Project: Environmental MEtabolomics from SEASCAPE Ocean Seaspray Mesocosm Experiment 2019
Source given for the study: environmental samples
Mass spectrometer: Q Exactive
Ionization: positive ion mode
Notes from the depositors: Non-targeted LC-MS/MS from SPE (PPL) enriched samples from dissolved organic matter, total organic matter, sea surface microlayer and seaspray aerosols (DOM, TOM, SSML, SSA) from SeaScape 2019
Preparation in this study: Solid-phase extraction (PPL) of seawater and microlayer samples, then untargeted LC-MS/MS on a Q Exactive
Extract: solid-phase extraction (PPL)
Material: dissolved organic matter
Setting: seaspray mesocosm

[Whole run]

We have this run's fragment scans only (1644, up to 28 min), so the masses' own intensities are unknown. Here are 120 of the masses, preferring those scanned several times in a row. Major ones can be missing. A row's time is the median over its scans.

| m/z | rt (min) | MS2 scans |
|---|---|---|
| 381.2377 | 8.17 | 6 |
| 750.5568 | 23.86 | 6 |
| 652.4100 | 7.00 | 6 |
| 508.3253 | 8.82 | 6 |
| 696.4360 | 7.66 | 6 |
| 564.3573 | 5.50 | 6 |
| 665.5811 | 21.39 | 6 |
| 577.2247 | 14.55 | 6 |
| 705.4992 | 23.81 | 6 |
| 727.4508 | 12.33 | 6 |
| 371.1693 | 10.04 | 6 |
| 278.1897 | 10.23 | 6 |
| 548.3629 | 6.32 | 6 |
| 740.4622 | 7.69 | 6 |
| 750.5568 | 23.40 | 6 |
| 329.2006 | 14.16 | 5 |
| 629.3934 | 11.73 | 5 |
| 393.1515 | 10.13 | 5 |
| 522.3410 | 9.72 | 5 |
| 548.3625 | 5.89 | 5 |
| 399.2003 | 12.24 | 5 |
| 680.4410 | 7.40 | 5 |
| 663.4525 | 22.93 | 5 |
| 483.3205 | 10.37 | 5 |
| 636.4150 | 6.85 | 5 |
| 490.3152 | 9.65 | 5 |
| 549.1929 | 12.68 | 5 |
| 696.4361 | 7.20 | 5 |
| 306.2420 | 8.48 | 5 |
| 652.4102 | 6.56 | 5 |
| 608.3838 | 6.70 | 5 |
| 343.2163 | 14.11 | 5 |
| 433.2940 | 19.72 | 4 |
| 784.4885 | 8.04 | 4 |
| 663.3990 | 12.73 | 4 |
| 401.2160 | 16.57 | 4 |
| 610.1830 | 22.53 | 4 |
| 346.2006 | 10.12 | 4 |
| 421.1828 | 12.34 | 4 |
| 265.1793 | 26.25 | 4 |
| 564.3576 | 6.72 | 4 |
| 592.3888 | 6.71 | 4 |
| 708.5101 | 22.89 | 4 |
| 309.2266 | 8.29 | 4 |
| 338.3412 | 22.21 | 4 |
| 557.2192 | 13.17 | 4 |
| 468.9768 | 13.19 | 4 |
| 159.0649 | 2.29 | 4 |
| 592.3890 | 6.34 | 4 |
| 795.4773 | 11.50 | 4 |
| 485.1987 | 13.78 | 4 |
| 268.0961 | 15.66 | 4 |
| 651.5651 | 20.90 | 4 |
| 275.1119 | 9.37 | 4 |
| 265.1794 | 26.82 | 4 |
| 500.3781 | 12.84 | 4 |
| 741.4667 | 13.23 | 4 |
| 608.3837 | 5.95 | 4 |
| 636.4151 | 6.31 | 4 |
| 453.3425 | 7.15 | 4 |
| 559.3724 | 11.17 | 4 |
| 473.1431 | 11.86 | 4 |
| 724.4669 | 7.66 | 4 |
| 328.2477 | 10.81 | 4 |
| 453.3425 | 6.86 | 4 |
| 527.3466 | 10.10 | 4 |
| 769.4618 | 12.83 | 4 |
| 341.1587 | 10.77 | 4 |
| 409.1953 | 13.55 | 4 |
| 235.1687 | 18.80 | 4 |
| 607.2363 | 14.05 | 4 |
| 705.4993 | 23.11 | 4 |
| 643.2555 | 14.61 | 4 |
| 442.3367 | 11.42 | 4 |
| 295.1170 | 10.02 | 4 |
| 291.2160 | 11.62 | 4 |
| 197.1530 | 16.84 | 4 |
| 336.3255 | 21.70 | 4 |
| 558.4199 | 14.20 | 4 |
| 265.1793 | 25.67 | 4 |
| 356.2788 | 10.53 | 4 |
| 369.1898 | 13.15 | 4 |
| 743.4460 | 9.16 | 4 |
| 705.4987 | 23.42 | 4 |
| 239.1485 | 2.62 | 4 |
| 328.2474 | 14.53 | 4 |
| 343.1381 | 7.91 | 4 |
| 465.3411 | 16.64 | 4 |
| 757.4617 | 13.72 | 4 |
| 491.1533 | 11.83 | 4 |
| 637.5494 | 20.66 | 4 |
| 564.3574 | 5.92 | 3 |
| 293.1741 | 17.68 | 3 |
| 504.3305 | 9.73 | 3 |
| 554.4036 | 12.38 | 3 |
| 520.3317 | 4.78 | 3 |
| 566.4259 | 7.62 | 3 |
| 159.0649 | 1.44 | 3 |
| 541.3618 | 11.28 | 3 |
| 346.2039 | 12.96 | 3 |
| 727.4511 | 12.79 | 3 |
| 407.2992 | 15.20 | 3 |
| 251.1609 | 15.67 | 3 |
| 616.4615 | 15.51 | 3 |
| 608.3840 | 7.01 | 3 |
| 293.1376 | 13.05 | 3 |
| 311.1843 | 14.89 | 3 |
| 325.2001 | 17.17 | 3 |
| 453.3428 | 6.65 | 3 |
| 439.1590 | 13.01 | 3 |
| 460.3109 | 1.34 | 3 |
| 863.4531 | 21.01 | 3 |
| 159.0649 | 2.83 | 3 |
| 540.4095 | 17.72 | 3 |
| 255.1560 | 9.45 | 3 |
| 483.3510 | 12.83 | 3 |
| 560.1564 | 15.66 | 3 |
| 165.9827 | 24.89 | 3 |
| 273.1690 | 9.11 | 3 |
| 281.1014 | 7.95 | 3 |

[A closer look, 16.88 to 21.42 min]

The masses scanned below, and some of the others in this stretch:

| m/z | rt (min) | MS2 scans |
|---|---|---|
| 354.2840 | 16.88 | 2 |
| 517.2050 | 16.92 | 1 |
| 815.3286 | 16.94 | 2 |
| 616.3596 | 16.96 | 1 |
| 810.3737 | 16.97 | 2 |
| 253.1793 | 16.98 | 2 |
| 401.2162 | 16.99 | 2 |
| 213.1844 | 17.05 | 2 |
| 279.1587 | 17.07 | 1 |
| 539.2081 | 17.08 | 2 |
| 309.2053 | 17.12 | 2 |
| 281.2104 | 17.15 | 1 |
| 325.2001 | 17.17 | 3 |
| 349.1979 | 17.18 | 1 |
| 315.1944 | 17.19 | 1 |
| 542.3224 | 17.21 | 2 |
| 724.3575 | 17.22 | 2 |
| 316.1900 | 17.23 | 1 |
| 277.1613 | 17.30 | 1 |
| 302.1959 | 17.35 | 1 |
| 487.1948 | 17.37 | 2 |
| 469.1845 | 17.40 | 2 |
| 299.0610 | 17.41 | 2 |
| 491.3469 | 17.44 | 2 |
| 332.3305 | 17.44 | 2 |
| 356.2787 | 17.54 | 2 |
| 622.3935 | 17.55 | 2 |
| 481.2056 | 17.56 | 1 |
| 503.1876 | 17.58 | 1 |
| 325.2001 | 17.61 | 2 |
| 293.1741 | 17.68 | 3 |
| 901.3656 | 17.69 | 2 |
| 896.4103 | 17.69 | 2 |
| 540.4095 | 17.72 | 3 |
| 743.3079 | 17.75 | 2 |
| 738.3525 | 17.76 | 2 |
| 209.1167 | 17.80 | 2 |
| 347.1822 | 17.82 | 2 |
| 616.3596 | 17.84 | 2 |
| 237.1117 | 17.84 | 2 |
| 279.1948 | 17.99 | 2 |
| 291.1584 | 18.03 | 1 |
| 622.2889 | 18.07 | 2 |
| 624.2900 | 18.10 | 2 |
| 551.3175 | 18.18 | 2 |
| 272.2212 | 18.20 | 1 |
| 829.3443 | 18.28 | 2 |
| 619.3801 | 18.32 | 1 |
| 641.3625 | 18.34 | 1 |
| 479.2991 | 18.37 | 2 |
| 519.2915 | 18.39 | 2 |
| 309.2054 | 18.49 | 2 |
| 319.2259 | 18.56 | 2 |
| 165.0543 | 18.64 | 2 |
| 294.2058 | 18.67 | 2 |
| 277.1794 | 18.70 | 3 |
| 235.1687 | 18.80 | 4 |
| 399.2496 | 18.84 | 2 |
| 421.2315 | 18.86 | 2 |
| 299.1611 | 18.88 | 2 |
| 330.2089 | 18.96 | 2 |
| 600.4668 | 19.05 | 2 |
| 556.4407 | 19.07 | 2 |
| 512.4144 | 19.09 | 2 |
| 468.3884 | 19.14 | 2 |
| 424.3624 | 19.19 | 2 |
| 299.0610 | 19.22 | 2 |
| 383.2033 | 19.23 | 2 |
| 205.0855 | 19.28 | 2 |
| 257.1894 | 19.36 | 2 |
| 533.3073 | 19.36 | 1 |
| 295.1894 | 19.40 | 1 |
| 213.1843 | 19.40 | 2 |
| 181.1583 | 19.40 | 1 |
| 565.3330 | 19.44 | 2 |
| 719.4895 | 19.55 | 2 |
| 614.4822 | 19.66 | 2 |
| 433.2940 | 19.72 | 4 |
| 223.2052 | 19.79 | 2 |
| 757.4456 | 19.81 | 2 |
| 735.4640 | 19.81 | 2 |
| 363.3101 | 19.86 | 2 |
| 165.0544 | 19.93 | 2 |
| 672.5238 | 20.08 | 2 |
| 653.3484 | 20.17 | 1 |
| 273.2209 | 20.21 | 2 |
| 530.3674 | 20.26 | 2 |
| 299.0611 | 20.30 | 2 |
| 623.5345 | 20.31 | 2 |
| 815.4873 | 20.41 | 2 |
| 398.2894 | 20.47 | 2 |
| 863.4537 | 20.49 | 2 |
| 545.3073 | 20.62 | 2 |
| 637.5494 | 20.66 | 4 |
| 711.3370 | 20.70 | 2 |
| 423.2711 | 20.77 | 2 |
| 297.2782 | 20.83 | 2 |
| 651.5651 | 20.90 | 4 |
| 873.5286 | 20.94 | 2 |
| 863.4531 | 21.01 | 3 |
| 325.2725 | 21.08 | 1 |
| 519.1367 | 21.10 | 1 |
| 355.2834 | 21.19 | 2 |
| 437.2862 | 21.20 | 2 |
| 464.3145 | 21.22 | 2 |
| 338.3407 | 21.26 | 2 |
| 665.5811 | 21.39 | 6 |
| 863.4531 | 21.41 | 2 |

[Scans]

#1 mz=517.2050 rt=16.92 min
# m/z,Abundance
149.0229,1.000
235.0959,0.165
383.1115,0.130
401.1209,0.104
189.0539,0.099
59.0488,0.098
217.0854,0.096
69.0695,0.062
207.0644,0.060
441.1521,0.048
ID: C27H33O10+; most likely C27H32O10 as [M+H]+. No structure assigned. Estimated probability 0.73.
Peaks: 441.1521 C24H25O8+; 401.1209 C21H21O8+; 383.1115 C21H19O7+; 235.0959 C13H15O4+; 217.0854 C13H13O3+; 207.0644 C11H11O4+; 189.0539 C11H9O3+; 149.0229 C8H5O3+; 69.0695 C5H9+; 59.0488 C3H7O+

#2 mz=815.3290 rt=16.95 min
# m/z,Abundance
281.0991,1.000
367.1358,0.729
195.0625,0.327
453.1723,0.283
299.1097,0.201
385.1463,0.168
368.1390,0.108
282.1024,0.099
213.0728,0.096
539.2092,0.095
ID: [M+Na]+ of C36H56O19, probably CC(O)CC(=O)OC(C)CC(=O)OC(C)CC(=O)OC(C)CC(=O)OC(C)CC(=O)OC(C)CC(=O)OC(C)CC(=O)OC(C)CC(=O)OC(C)CC(=O)O. Estimated probability 0.79. Class: Carboxylic acids and derivatives.
Peaks: 453.1723 C20H30NaO10+; 385.1463 C16H26NaO9+; 367.1358 C16H24NaO8+; 299.1097 C12H20NaO7+; 281.0991 C12H18NaO6+; 213.0728 C8H14NaO5+; 195.0625 C8H12NaO4+
Possible structures for C36H56O19 [M+Na]+ (probability): CC(O)CC(=O)OC(C)CC(=O)OC(C)CC(=O)OC(C)CC(=O)OC(C)CC(=O)OC(C)CC(=O)OC(C)CC(=O)OC(C)CC(=O)OC(C)CC(=O)O (79%); other (21%)

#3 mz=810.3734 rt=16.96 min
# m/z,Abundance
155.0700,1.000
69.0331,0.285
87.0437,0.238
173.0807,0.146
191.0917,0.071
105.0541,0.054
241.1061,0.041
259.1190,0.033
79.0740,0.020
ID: Elutes with scan 2, and the two masses fit one molecule, C36H56O19, as [M+Na]+ there and [M+NH4]+ here. [M+NH4]+ of C36H56O19, probably CC(O)CC(=O)OC(C)CC(=O)OC(C)CC(=O)OC(C)CC(=O)OC(C)CC(=O)OC(C)CC(=O)OC(C)CC(=O)OC(C)CC(=O)OC(C)CC(=O)O. Estimated probability 0.74.
Peaks: 241.1061 C12H17O5+; 191.0917 C8H15O5+; 173.0807 C8H13O4+; 155.0700 C8H11O3+; 105.0541 C4H9O3+; 87.0437 C4H7O2+; 69.0331 C4H5O+
Possible structures for C36H56O19 [M+NH4]+ (probability): CC(O)CC(=O)OC(C)CC(=O)OC(C)CC(=O)OC(C)CC(=O)OC(C)CC(=O)OC(C)CC(=O)OC(C)CC(=O)OC(C)CC(=O)OC(C)CC(=O)O (74%); other (26%)

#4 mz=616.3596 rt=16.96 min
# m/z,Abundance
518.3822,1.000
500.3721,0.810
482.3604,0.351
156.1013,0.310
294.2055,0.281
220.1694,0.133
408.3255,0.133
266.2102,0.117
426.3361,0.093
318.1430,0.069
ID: Losses from the precursor: H3PO4 to 518.3822. Fragments with one fitting formula: 156.1013 C8H14NO2+.

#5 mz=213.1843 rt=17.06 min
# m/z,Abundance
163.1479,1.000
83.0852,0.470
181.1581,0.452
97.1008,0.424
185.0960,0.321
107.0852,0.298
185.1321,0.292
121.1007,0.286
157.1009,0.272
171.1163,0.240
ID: Composition C13H25O2+; not identified further. Estimated probability 1.00.
Peaks: 181.1581 C12H21O+; 163.1479 C12H19+; 107.0852 C8H11+; 97.1008 C7H13+; 83.0852 C6H11+
Possible structures for C13H26O3 [M+H-H2O]+ (probability): methyl 5-hydroxydodecanoate, CCCCCCCC(O)CCCC(=O)OC (7%); methyl 10-hydroxydodecanoate, CCC(O)CCCCCCCCC(=O)OC (5%); methyl 4-hydroxydodecanoate, CCCCCCCCC(O)CCC(=O)OC (3%); other (85%)

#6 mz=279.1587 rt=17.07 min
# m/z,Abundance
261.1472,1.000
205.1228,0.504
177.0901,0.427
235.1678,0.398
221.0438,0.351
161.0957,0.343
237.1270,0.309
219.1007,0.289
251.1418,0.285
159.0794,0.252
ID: C16H23O4+; most likely C16H22O4 as [M+H]+. No structure assigned. Estimated probability 0.85.
Peaks: 261.1472 C16H21O3+; 235.1678 C15H23O2+; 219.1007 C13H15O3+; 177.0901 C11H13O2+; 161.0957 C11H13O+; 159.0794 C11H11O+
Possible structures for C16H22O4 [M+H]+ (probability): Dibutyl phthalate, CCCCOC(=O)c1ccccc1C(=O)OCCCC (14%); other (86%)

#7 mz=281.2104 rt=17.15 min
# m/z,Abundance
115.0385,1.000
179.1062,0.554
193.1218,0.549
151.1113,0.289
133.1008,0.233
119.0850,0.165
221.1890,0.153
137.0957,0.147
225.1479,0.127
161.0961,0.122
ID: Composition C17H29O3+; not identified further. Estimated probability 0.96.
Peaks: 225.1479 C13H21O3+; 221.1890 C15H25O+; 193.1218 C12H17O2+; 179.1062 C11H15O2+; 151.1113 C10H15O+; 137.0957 C9H13O+; 133.1008 C10H13+; 119.0850 C9H11+; 115.0385 C5H7O3+

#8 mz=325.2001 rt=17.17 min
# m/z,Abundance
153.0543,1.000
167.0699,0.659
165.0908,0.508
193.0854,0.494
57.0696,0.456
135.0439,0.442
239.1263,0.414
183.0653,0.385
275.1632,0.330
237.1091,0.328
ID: C18H29O5+; most likely C18H28O5 as [M+H]+. No structure assigned. Estimated probability 0.84.
Peaks: 275.1632 C17H23O3+; 239.1263 C13H19O4+; 193.0854 C11H13O3+; 183.0653 C9H11O4+; 167.0699 C9H11O3+; 165.0908 C10H13O2+; 153.0543 C8H9O3+; 135.0439 C8H7O2+; 57.0696 C4H9+

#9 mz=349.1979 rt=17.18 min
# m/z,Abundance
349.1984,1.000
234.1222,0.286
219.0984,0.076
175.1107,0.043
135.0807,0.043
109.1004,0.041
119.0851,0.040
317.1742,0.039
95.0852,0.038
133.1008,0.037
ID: Tentative composition C18H30NaO5+. This ion alone may not settle the call. Estimated probability 0.88.
Peaks: 349.1984 C18H30NaO5+ (precursor); 219.0984 C11H16NaO3+; 175.1107 C12H15O+; 135.0807 C9H11O+; 133.1008 C10H13+; 119.0851 C9H11+; 109.1004 C8H13+; 95.0852 C7H11+

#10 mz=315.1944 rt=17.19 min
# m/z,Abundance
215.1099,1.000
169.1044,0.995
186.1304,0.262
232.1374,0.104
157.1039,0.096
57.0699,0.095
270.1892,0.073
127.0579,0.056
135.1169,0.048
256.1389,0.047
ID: Composition C20H27O3+; not identified further. A better scan would help confirm this. Some main peaks are unassigned, so the spectrum may be mixed.

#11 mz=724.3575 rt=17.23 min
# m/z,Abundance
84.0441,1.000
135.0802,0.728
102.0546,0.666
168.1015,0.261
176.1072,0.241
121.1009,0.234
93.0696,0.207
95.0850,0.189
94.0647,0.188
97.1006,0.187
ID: Fragments with one fitting formula: 168.1015 C9H14NO2+, 135.0802 C9H11O+, 121.1009 C9H13+, 102.0546 C4H8NO2+, 97.1006 C7H13+, 95.0850 C7H11+, 94.0647 C6H8N+, 93.0696 C7H9+, 84.0441 C4H6NO+. Often a marker: 84.0441 (glutamate or glutamine fragment); isomers are possible.

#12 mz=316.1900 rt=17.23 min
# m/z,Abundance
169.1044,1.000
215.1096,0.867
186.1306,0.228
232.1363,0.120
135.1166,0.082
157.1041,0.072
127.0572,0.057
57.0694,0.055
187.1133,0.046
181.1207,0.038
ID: Fragments with one fitting formula: 135.1166 C10H15+, 57.0694 C4H9+.

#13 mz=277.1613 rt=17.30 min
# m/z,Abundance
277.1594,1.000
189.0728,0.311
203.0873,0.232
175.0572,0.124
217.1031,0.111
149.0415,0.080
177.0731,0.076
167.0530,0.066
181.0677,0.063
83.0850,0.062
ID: Fragments with one fitting formula: 83.0850 C6H11+.

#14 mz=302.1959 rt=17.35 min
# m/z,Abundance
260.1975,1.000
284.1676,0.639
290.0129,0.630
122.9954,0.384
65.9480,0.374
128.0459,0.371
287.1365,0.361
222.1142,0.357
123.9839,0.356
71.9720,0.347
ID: Tentative composition C15H28NO5+. This ion alone may not settle the call.

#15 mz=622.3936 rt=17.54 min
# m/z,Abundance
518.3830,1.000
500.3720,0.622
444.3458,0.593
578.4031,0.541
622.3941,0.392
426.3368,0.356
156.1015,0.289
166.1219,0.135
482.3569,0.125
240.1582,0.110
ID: Composition C34H56NO9+; not identified further. Estimated probability 0.94.
Peaks: 622.3941 C34H56NO9+ (precursor); 578.4031 C33H56NO7+; 518.3830 C31H52NO5+; 500.3720 C31H50NO4+; 444.3458 C28H46NO3+; 426.3368 C28H44NO2+; 240.1582 C13H22NO3+; 166.1219 C10H16NO+; 156.1015 C8H14NO2+

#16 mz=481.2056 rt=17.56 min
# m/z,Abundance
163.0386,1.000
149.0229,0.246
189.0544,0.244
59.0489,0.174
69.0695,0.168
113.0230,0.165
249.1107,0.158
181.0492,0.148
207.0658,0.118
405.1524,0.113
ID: C24H33O10+; most likely C24H32O10 as [M+H]+. No structure assigned. Estimated probability 0.71.
Peaks: 405.1524 C21H25O8+; 249.1107 C14H17O4+; 189.0544 C11H9O3+; 181.0492 C9H9O4+; 163.0386 C9H7O3+; 149.0229 C8H5O3+; 113.0230 C5H5O3+; 69.0695 C5H9+; 59.0489 C3H7O+

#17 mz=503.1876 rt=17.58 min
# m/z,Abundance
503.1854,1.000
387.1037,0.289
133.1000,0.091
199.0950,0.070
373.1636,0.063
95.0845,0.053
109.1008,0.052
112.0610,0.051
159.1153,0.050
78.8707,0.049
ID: Comes out with scan 16, and the two masses fit one molecule, C24H32O10, as [M+H]+ there and [M+Na]+ here. That would make the ion C24H32NaO10+.
Peaks: 503.1854 C24H32NaO10+ (precursor); 387.1037 C18H20NaO8+; 373.1636 C21H25O6+; 199.0950 C10H15O4+; 133.1000 C10H13+; 109.1008 C8H13+; 95.0845 C7H11+

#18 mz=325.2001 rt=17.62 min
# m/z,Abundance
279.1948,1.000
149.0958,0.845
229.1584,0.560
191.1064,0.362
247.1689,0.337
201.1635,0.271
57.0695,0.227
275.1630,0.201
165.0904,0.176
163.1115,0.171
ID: Composition C18H29O5+; not identified further. Estimated probability 1.00.
Peaks: 279.1948 C17H27O3+; 275.1630 C17H23O3+; 247.1689 C16H23O2+; 229.1584 C16H21O+; 201.1635 C15H21+; 191.1064 C12H15O2+; 165.0904 C10H13O2+; 163.1115 C11H15O+; 149.0958 C10H13O+; 57.0695 C4H9+

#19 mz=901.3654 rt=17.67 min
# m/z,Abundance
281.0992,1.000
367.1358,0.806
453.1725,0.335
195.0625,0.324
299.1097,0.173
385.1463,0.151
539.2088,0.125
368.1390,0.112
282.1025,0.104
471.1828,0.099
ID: [M+Na]+ of C40H62O21, probably CC(O)CC(=O)OC(C)CC(=O)OC(C)CC(=O)OC(C)CC(=O)OC(C)CC(=O)OC(C)CC(=O)OC(C)CC(=O)OC(C)CC(=O)OC(C)CC(=O)OC(C)CC(=O)O. Estimated probability 0.77.
Peaks: 539.2088 C24H36NaO12+; 471.1828 C20H32NaO11+; 453.1725 C20H30NaO10+; 385.1463 C16H26NaO9+; 367.1358 C16H24NaO8+; 299.1097 C12H20NaO7+; 281.0992 C12H18NaO6+; 195.0625 C8H12NaO4+
Possible structures for C40H62O21 [M+Na]+ (probability): CC(O)CC(=O)OC(C)CC(=O)OC(C)CC(=O)OC(C)CC(=O)OC(C)CC(=O)OC(C)CC(=O)OC(C)CC(=O)OC(C)CC(=O)OC(C)CC(=O)OC(C)CC(=O)O (77%); other (23%)

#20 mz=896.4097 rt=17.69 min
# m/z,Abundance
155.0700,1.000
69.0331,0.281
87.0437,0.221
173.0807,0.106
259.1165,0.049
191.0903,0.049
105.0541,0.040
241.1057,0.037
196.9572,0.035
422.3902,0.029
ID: Elutes with scan 19, and together they fit one molecule, C40H62O21, as [M+Na]+ there and [M+NH4]+ here. [M+NH4]+ of C40H62O21, probably CC(O)CC(=O)OC(C)CC(=O)OC(C)CC(=O)OC(C)CC(=O)OC(C)CC(=O)OC(C)CC(=O)OC(C)CC(=O)OC(C)CC(=O)OC(C)CC(=O)OC(C)CC(=O)O. Estimated probability 0.71. Class: Carboxylic acids and derivatives.
Peaks: 259.1165 C12H19O6+; 191.0903 C8H15O5+; 173.0807 C8H13O4+; 155.0700 C8H11O3+; 105.0541 C4H9O3+; 87.0437 C4H7O2+; 69.0331 C4H5O+
Possible structures for C40H62O21 [M+NH4]+ (probability): CC(O)CC(=O)OC(C)CC(=O)OC(C)CC(=O)OC(C)CC(=O)OC(C)CC(=O)OC(C)CC(=O)OC(C)CC(=O)OC(C)CC(=O)OC(C)CC(=O)OC(C)CC(=O)O (71%); other (29%)

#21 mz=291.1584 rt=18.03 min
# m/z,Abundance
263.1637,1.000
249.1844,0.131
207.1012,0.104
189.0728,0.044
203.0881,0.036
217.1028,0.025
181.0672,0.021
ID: Tentative composition C17H23O4+. This ion alone may not settle the call. Estimated probability 0.50.
Peaks: 263.1637 C16H23O3+; 207.1012 C12H15O3+

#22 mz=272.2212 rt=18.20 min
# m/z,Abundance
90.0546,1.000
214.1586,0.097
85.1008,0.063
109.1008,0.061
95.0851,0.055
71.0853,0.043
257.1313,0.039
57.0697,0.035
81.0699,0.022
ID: C15H30NO3+; most likely C15H29NO3 as [M+H]+. No structure assigned. Estimated probability 0.95.
Peaks: 109.1008 C8H13+; 95.0851 C7H11+; 90.0546 C3H8NO2+; 85.1008 C6H13+; 71.0853 C5H11+

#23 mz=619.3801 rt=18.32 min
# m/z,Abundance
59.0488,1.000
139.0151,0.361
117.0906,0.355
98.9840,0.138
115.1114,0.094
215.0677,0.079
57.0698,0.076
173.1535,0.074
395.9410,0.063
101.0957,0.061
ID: Formula candidates: C33H56NaO9+, score 0.31. Fragments with one fitting formula: 173.1535 C10H21O2+, 117.0906 C6H13O2+, 115.1114 C7H15O+, 101.0957 C6H13O+, 59.0488 C3H7O+, 57.0698 C4H9+.

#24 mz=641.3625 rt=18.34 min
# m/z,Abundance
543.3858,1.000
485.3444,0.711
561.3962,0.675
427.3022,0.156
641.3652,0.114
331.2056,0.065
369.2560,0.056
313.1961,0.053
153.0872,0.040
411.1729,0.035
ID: Losses from the precursor: HPO3 to 561.3962, H3PO4 to 543.3858.

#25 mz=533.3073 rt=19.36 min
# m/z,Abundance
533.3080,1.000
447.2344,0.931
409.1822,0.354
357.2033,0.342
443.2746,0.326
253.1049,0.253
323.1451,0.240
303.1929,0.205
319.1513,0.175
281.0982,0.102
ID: Tentative composition C28H46NaO8+. Estimated probability 0.80.
Peaks: 533.3080 C28H46NaO8+ (precursor); 447.2344 C23H36NaO7+; 443.2746 C25H40NaO5+; 409.1822 C19H30NaO8+; 357.2033 C20H30NaO4+; 323.1451 C15H24NaO6+; 319.1513 C16H24NaO5+; 303.1929 C17H28NaO3+; 281.0982 C12H18NaO6+; 253.1049 C11H18NaO5+

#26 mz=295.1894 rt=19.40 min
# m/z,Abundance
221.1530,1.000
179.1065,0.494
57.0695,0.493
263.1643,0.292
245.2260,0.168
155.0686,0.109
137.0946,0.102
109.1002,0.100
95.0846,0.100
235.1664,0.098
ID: Composition C17H27O4+; not identified further. Estimated probability 0.98.
Peaks: 263.1643 C16H23O3+; 221.1530 C14H21O2+; 179.1065 C11H15O2+; 109.1002 C8H13+; 95.0846 C7H11+; 57.0695 C4H9+

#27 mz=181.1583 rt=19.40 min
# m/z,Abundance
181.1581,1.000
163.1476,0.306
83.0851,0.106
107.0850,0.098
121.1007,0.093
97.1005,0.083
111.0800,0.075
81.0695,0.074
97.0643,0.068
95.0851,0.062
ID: Composition C12H21O+; not identified further. Estimated probability 1.00.
Peaks: 181.1581 C12H21O+ (precursor); 163.1476 C12H19+; 121.1007 C9H13+; 111.0800 C7H11O+; 107.0850 C8H11+; 97.1005 C7H13+; 97.0643 C6H9O+; 95.0851 C7H11+; 83.0851 C6H11+; 81.0695 C6H9+

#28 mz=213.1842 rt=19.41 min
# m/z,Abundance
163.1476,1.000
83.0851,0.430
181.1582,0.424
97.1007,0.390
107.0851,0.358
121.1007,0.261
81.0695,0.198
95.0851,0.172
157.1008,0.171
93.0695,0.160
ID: Composition C13H25O2+; not identified further. Estimated probability 1.00.
Peaks: 181.1582 C12H21O+; 163.1476 C12H19+; 107.0851 C8H11+; 97.1007 C7H13+; 95.0851 C7H11+; 93.0695 C7H9+; 83.0851 C6H11+; 81.0695 C6H9+
Possible structures for C13H26O3 [M+H-H2O]+ (probability): methyl 5-hydroxydodecanoate, CCCCCCCC(O)CCCC(=O)OC (7%); methyl 10-hydroxydodecanoate, CCC(O)CCCCCCCCC(=O)OC (5%); methyl 4-hydroxydodecanoate, CCCCCCCCC(O)CCC(=O)OC (3%); other (85%)

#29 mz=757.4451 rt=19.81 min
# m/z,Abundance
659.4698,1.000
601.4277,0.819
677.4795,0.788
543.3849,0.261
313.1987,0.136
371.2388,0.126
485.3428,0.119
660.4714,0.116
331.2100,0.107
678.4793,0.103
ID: Losses from the precursor: HPO3 to 677.4795, H3PO4 to 659.4698.

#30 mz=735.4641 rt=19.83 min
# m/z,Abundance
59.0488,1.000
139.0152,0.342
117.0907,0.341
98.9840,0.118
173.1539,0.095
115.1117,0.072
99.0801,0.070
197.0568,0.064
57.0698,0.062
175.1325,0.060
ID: Formula candidates: C34H72O14P+, score 0.38; C39H68NaO11+, score 0.13. Fragments with one fitting formula: 117.0907 C6H13O2+, 115.1117 C7H15O+, 99.0801 C6H11O+, 59.0488 C3H7O+, 57.0698 C4H9+.

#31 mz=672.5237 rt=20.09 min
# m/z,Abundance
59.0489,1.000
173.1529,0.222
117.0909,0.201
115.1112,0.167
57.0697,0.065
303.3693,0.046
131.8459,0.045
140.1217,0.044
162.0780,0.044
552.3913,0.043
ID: C34H74NO11+; most likely C34H70O11 as [M+NH4]+. No structure assigned. Estimated probability 0.94. Class: Organooxygen compounds.
Peaks: 173.1529 C10H21O2+; 117.0909 C6H13O2+; 115.1112 C7H15O+; 59.0489 C3H7O+; 57.0697 C4H9+
Possible structures for C34H70O11 [M+NH4]+ (probability): CCCCOC(C)COC(C)COC(C)COC(C)COC(C)COC(C)COC(C)COC(C)COC(C)COC(C)CO (20%); CCCCOCC(C)OCC(C)OCC(C)OCC(C)OCC(C)OCC(C)OCC(C)OCC(C)OCC(C)OCC(C)O (in silico) (18%); other (62%)

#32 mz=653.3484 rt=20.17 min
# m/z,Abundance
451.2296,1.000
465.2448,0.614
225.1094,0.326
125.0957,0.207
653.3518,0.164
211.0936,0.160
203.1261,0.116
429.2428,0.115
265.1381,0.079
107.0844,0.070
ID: C32H54NaO12+; most likely C32H54O12 as [M+Na]+. No structure assigned. Estimated probability 0.95.
Peaks: 653.3518 C32H54NaO12+ (precursor); 465.2448 C23H38NaO8+; 451.2296 C22H36NaO8+; 225.1094 C10H18NaO4+; 211.0936 C9H16NaO4+; 125.0957 C8H13O+; 107.0844 C8H11+

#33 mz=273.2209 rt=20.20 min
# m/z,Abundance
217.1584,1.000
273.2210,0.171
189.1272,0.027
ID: Composition C19H29O+; not identified further. Estimated probability 0.99.
Peaks: 273.2210 C19H29O+ (precursor); 217.1584 C15H21O+

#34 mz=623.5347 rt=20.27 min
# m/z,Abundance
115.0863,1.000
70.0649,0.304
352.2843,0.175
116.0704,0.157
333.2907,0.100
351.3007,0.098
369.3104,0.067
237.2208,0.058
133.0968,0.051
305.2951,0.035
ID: C37H71N2O5+; most likely C37H70N2O5 as [M+H]+. No structure assigned. Estimated probability 0.97.
Peaks: 369.3104 C21H41N2O3+; 352.2843 C21H38NO3+; 351.3007 C21H39N2O2+; 237.2208 C16H29O+; 133.0968 C5H13N2O2+; 116.0704 C5H10NO2+; 115.0863 C5H11N2O+; 70.0649 C4H8N+
Possible structures for C37H70N2O5 [M+H]+ (probability): CCCCCCC=CCCCCCCCC(=O)OC(CCCCCCCCCCCCC)CC(=O)NC(CCCN)C(=O)O (in silico) (12%); CCCCCCC=CCCCCCCCC(=O)OC(CCCCCCCC)CCCCCCC(=O)NC(CCCN)C(=O)O (10%); CCCCCCC=CCCCCCCCC(=O)OC(CCCCCCC)CCCCCCCC(=O)NC(CCCN)C(=O)O (in silico) (3%); other (75%)

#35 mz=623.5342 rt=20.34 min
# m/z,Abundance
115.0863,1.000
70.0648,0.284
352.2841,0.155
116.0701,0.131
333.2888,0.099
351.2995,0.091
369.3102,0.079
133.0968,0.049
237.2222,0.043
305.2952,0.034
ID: C37H71N2O5+; most likely C37H70N2O5 as [M+H]+. No structure assigned. Estimated probability 0.97. Class: Carboxylic acids and derivatives.
Peaks: 369.3102 C21H41N2O3+; 352.2841 C21H38NO3+; 351.2995 C21H39N2O2+; 333.2888 C21H37N2O+; 133.0968 C5H13N2O2+; 116.0701 C5H10NO2+; 115.0863 C5H11N2O+; 70.0648 C4H8N+
Possible structures for C37H70N2O5 [M+H]+ (probability): CCCCCCC=CCCCCCCCC(=O)OC(CCCCCCCCCCCCC)CC(=O)NC(CCCN)C(=O)O (in silico) (12%); CCCCCCC=CCCCCCCCC(=O)OC(CCCCCCCC)CCCCCCC(=O)NC(CCCN)C(=O)O (10%); CCCCCCC=CCCCCCCCC(=O)OC(CCCCCCC)CCCCCCCC(=O)NC(CCCN)C(=O)O (in silico) (3%); other (75%)

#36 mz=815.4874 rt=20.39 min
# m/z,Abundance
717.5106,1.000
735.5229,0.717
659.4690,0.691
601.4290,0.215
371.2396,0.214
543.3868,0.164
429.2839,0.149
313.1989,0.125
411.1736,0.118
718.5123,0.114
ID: Losses from the precursor: HPO3 to 735.5229, H3PO4 to 717.5106.

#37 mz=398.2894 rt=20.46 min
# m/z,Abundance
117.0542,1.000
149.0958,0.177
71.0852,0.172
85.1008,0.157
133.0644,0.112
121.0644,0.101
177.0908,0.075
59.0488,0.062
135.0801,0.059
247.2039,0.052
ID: Composition C22H40NO5+; not identified further. Estimated probability 1.00. Class: Phenol ethers.
Peaks: 177.0908 C11H13O2+; 149.0958 C10H13O+; 135.0801 C9H11O+; 133.0644 C9H9O+; 121.0644 C8H9O+; 117.0542 C5H9O3+; 85.1008 C6H13+; 71.0852 C5H11+; 59.0488 C3H7O+

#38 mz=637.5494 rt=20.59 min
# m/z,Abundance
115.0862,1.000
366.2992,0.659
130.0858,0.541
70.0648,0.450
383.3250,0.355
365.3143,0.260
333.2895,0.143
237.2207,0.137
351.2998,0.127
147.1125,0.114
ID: [M+H]+ of C38H72N2O5; a weak lead is CCCCCCCC=CCCCCCCCC(=O)OC(CCCCCCCC)CCCCCCC(=O)NC(CCCN)C(=O)O or something close to it. Estimated probability 0.51.
Peaks: 383.3250 C22H43N2O3+; 366.2992 C22H40NO3+; 365.3143 C22H41N2O2+; 351.2998 C21H39N2O2+; 333.2895 C21H37N2O+; 237.2207 C16H29O+; 147.1125 C6H15N2O2+; 130.0858 C6H12NO2+; 115.0862 C5H11N2O+; 70.0648 C4H8N+

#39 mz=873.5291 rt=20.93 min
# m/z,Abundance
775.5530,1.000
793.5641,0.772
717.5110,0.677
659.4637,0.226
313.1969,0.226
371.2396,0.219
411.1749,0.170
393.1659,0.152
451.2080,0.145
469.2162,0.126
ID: Losses from the precursor: HPO3 to 793.5641, H3PO4 to 775.5530.

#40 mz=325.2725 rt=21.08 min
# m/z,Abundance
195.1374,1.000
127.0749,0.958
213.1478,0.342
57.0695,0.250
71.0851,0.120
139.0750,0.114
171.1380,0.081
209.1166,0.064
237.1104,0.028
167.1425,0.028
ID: C20H37O3+; most likely C20H36O3 as [M+H]+. No structure assigned. Estimated probability 0.85.
Peaks: 213.1478 C12H21O3+; 195.1374 C12H19O2+; 171.1380 C10H19O2+; 139.0750 C8H11O2+; 127.0749 C7H11O2+; 71.0851 C5H11+; 57.0695 C4H9+

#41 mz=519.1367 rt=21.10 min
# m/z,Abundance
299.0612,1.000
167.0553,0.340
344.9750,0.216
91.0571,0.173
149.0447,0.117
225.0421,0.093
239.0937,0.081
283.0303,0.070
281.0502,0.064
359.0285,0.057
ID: Likely siloxane background ion. Estimated probability 0.95.

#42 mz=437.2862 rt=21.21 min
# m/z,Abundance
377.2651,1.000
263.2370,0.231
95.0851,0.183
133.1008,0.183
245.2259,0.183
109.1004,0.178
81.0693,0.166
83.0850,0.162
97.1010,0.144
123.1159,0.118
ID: C23H42NaO6+; most likely C23H42O6 as [M+Na]+. No structure assigned. Estimated probability 0.95.
Peaks: 377.2651 C21H38NaO4+; 263.2370 C18H31O+; 245.2259 C18H29+; 133.1008 C10H13+; 123.1159 C9H15+; 109.1004 C8H13+; 97.1010 C7H13+; 95.0851 C7H11+; 83.0850 C6H11+; 81.0693 C6H9+

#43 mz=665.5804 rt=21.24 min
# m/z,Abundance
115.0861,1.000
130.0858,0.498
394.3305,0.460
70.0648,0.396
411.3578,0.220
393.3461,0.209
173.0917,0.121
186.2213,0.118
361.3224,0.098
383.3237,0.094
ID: [M+H]+ of C40H76N2O5; a weak lead is CCCCCCCCCC=CCCCCCCCC(=O)OC(CCCCCCCC)CCCCCCC(=O)NC(CCCN)C(=O)O or something close to it. Estimated probability 0.51.
Peaks: 411.3578 C24H47N2O3+; 394.3305 C24H44NO3+; 393.3461 C24H45N2O2+; 186.2213 C12H28N+; 173.0917 C7H13N2O3+; 130.0858 C6H12NO2+; 115.0861 C5H11N2O+; 70.0648 C4H8N+

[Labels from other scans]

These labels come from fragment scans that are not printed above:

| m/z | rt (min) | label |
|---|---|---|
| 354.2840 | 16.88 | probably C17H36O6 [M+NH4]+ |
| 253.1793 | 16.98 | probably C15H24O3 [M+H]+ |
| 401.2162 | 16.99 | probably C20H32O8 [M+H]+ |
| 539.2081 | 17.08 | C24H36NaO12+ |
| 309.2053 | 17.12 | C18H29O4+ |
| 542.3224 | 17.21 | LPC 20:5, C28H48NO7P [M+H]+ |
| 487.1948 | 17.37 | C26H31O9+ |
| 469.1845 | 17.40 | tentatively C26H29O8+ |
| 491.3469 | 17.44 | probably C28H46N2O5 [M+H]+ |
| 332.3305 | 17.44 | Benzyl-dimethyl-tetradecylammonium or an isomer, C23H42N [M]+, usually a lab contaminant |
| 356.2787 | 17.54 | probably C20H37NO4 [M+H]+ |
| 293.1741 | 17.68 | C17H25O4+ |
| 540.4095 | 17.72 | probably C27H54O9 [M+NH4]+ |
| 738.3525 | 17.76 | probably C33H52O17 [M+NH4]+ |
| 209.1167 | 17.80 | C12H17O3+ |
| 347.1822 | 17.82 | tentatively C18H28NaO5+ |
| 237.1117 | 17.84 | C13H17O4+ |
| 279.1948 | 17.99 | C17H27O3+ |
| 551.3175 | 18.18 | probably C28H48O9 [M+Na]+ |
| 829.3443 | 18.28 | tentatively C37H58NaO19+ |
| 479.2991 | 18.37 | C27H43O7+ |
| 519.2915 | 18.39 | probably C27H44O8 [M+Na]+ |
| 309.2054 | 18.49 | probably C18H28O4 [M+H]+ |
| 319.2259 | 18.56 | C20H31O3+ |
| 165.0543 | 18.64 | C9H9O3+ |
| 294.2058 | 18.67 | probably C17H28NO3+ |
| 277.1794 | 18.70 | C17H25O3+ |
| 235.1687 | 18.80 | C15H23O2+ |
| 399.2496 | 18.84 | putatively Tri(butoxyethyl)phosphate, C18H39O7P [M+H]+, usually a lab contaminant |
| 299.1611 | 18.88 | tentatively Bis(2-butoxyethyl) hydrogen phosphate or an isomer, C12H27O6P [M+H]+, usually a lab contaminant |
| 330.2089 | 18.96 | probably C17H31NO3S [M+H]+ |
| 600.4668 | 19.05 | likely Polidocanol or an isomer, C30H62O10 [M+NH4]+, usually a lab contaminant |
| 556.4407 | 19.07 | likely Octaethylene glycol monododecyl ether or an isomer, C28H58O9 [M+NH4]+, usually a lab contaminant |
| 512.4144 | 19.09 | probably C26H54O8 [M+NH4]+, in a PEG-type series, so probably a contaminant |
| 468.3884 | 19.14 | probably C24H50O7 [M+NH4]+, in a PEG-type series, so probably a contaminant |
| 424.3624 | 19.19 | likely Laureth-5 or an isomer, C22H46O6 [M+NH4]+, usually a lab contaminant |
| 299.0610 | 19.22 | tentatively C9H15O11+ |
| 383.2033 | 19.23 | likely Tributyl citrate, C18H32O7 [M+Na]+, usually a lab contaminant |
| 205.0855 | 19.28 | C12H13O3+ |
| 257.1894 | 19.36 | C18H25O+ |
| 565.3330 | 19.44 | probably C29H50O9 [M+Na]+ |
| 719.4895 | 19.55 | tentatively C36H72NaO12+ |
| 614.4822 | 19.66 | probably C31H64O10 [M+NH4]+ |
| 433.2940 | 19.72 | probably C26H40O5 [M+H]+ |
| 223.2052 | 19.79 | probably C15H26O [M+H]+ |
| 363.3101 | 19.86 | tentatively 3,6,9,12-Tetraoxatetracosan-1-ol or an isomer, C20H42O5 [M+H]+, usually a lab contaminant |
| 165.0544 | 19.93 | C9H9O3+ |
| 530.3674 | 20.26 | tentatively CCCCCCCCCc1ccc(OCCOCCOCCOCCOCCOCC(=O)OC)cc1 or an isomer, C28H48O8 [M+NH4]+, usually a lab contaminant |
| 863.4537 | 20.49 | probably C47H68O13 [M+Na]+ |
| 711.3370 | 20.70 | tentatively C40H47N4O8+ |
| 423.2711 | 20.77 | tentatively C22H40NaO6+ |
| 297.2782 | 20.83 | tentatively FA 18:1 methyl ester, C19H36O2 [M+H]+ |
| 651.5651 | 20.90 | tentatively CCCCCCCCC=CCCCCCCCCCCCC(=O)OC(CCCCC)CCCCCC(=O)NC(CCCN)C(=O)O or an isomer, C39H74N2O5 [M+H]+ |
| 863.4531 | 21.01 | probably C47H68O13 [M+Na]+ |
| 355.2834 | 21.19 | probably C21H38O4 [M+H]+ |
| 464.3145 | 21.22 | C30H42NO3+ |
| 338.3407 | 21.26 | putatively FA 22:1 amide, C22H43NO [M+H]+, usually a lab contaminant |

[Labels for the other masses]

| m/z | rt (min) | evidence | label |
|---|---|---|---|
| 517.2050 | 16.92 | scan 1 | probably C27H32O10 [M+H]+ |
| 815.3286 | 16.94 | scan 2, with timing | probably [M+Na]+ of the molecule that gives 810.3737 (C36H56O19), usually a lab contaminant |
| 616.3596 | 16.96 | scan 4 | unknown |
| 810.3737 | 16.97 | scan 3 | likely CC(O)CC(=O)OC(C)CC(=O)OC(C)CC(=O)OC(C)CC(=O)OC(C)CC(=O)OC(C)CC(=O)OC(C)CC(=O)OC(C)CC(=O)OC(C)CC(=O)O, C36H56O19 [M+NH4]+, usually a lab contaminant |
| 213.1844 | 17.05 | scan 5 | C13H25O2+ |
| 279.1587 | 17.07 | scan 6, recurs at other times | probably C16H22O4 [M+H]+ (perhaps background, or a peak's tail) |
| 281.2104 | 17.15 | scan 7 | C17H29O3+ |
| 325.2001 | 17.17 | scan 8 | probably C18H28O5 [M+H]+ |
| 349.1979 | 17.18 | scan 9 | tentatively C18H30NaO5+ |
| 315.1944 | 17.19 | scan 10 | probably C20H27O3+ (the spectrum may be mixed) |
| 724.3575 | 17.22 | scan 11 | unknown |
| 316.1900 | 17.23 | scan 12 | unknown |
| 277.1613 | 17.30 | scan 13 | unknown |
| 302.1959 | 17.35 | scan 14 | tentatively C15H28NO5+ |
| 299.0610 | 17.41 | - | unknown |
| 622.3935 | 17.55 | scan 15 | C34H56NO9+ |
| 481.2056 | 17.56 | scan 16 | probably C24H32O10 [M+H]+ |
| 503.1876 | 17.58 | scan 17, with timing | probably [M+Na]+ of the molecule that gives 481.2056 (C24H32O10) |
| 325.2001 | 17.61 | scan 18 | C18H29O5+ |
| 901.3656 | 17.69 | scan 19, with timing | probably [M+Na]+ of the molecule that gives 896.4103 (C40H62O21) |
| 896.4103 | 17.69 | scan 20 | likely CC(O)CC(=O)OC(C)CC(=O)OC(C)CC(=O)OC(C)CC(=O)OC(C)CC(=O)OC(C)CC(=O)OC(C)CC(=O)OC(C)CC(=O)OC(C)CC(=O)OC(C)CC(=O)O, C40H62O21 [M+NH4]+ |
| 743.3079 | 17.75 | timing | probably [M+Na]+ of the molecule that gives 738.3525 (C33H52O17) |
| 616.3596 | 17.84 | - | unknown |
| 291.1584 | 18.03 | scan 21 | tentatively C17H23O4+ |
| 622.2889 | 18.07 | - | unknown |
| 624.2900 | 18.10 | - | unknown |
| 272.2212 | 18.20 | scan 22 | probably C15H29NO3 [M+H]+ |
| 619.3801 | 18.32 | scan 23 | unknown |
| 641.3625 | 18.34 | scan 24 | unknown |
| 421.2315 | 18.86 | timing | probably [M+Na]+ of the molecule that gives 399.2496 (putatively Tri(butoxyethyl)phosphate), usually a lab contaminant |
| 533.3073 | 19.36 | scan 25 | tentatively C28H46NaO8+ |
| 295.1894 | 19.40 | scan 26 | C17H27O4+ |
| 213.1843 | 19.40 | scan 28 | C13H25O2+ |
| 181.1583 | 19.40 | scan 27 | C12H21O+ |
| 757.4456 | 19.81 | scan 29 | unknown |
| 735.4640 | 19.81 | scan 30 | unknown |
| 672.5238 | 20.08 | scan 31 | probably C34H70O11 [M+NH4]+ |
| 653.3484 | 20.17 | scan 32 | probably C32H54O12 [M+Na]+ |
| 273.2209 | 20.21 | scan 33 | C19H29O+ |
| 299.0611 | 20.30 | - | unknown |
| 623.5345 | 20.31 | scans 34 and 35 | probably C37H70N2O5 [M+H]+ |
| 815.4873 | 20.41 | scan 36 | unknown |
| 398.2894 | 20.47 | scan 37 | C22H40NO5+, in a PEG-type series, so probably a contaminant |
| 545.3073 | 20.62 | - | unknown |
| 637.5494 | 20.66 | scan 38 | tentatively CCCCCCCC=CCCCCCCCC(=O)OC(CCCCCCCC)CCCCCCC(=O)NC(CCCN)C(=O)O or an isomer, C38H72N2O5 [M+H]+ |
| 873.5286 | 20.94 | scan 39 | unknown |
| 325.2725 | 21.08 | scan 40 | probably C20H36O3 [M+H]+ |
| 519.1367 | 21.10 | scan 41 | probably a siloxane background ion |
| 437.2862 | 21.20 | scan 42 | probably C23H42O6 [M+Na]+ |
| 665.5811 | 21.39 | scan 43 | tentatively CCCCCCCCCC=CCCCCCCCC(=O)OC(CCCCCCCC)CCCCCCC(=O)NC(CCCN)C(=O)O or an isomer, C40H76N2O5 [M+H]+ |
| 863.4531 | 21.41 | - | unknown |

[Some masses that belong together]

- At 16.97 min, 2 masses probably come from one molecule, likely CC(O)CC(=O)OC(C)CC(=O)OC(C)CC(=O)OC(C)CC(=O)OC(C)CC(=O)OC(C)CC(=O)OC(C)CC(=O)OC(C)CC(=O)OC(C)CC(=O)O (C36H56O19), usually a lab contaminant: 810.3737 [M+NH4]+ and 815.3286 [M+Na]+.
- At 17.56 min, 2 masses probably come from one molecule, C24H32O10: 481.2056 [M+H]+ and 503.1876 [M+Na]+.
- At 17.69 min, 2 masses probably come from one molecule, likely CC(O)CC(=O)OC(C)CC(=O)OC(C)CC(=O)OC(C)CC(=O)OC(C)CC(=O)OC(C)CC(=O)OC(C)CC(=O)OC(C)CC(=O)OC(C)CC(=O)OC(C)CC(=O)O (C40H62O21): 896.4103 [M+NH4]+ and 901.3656 [M+Na]+.
- At 17.76 min, 2 masses probably come from one molecule, C33H52O17: 738.3525 [M+NH4]+ and 743.3079 [M+Na]+.
- At 18.84 min, 2 masses probably come from one molecule, putatively Tri(butoxyethyl)phosphate (C18H39O7P), usually a lab contaminant: 399.2496 [M+H]+ and 421.2315 [M+Na]+.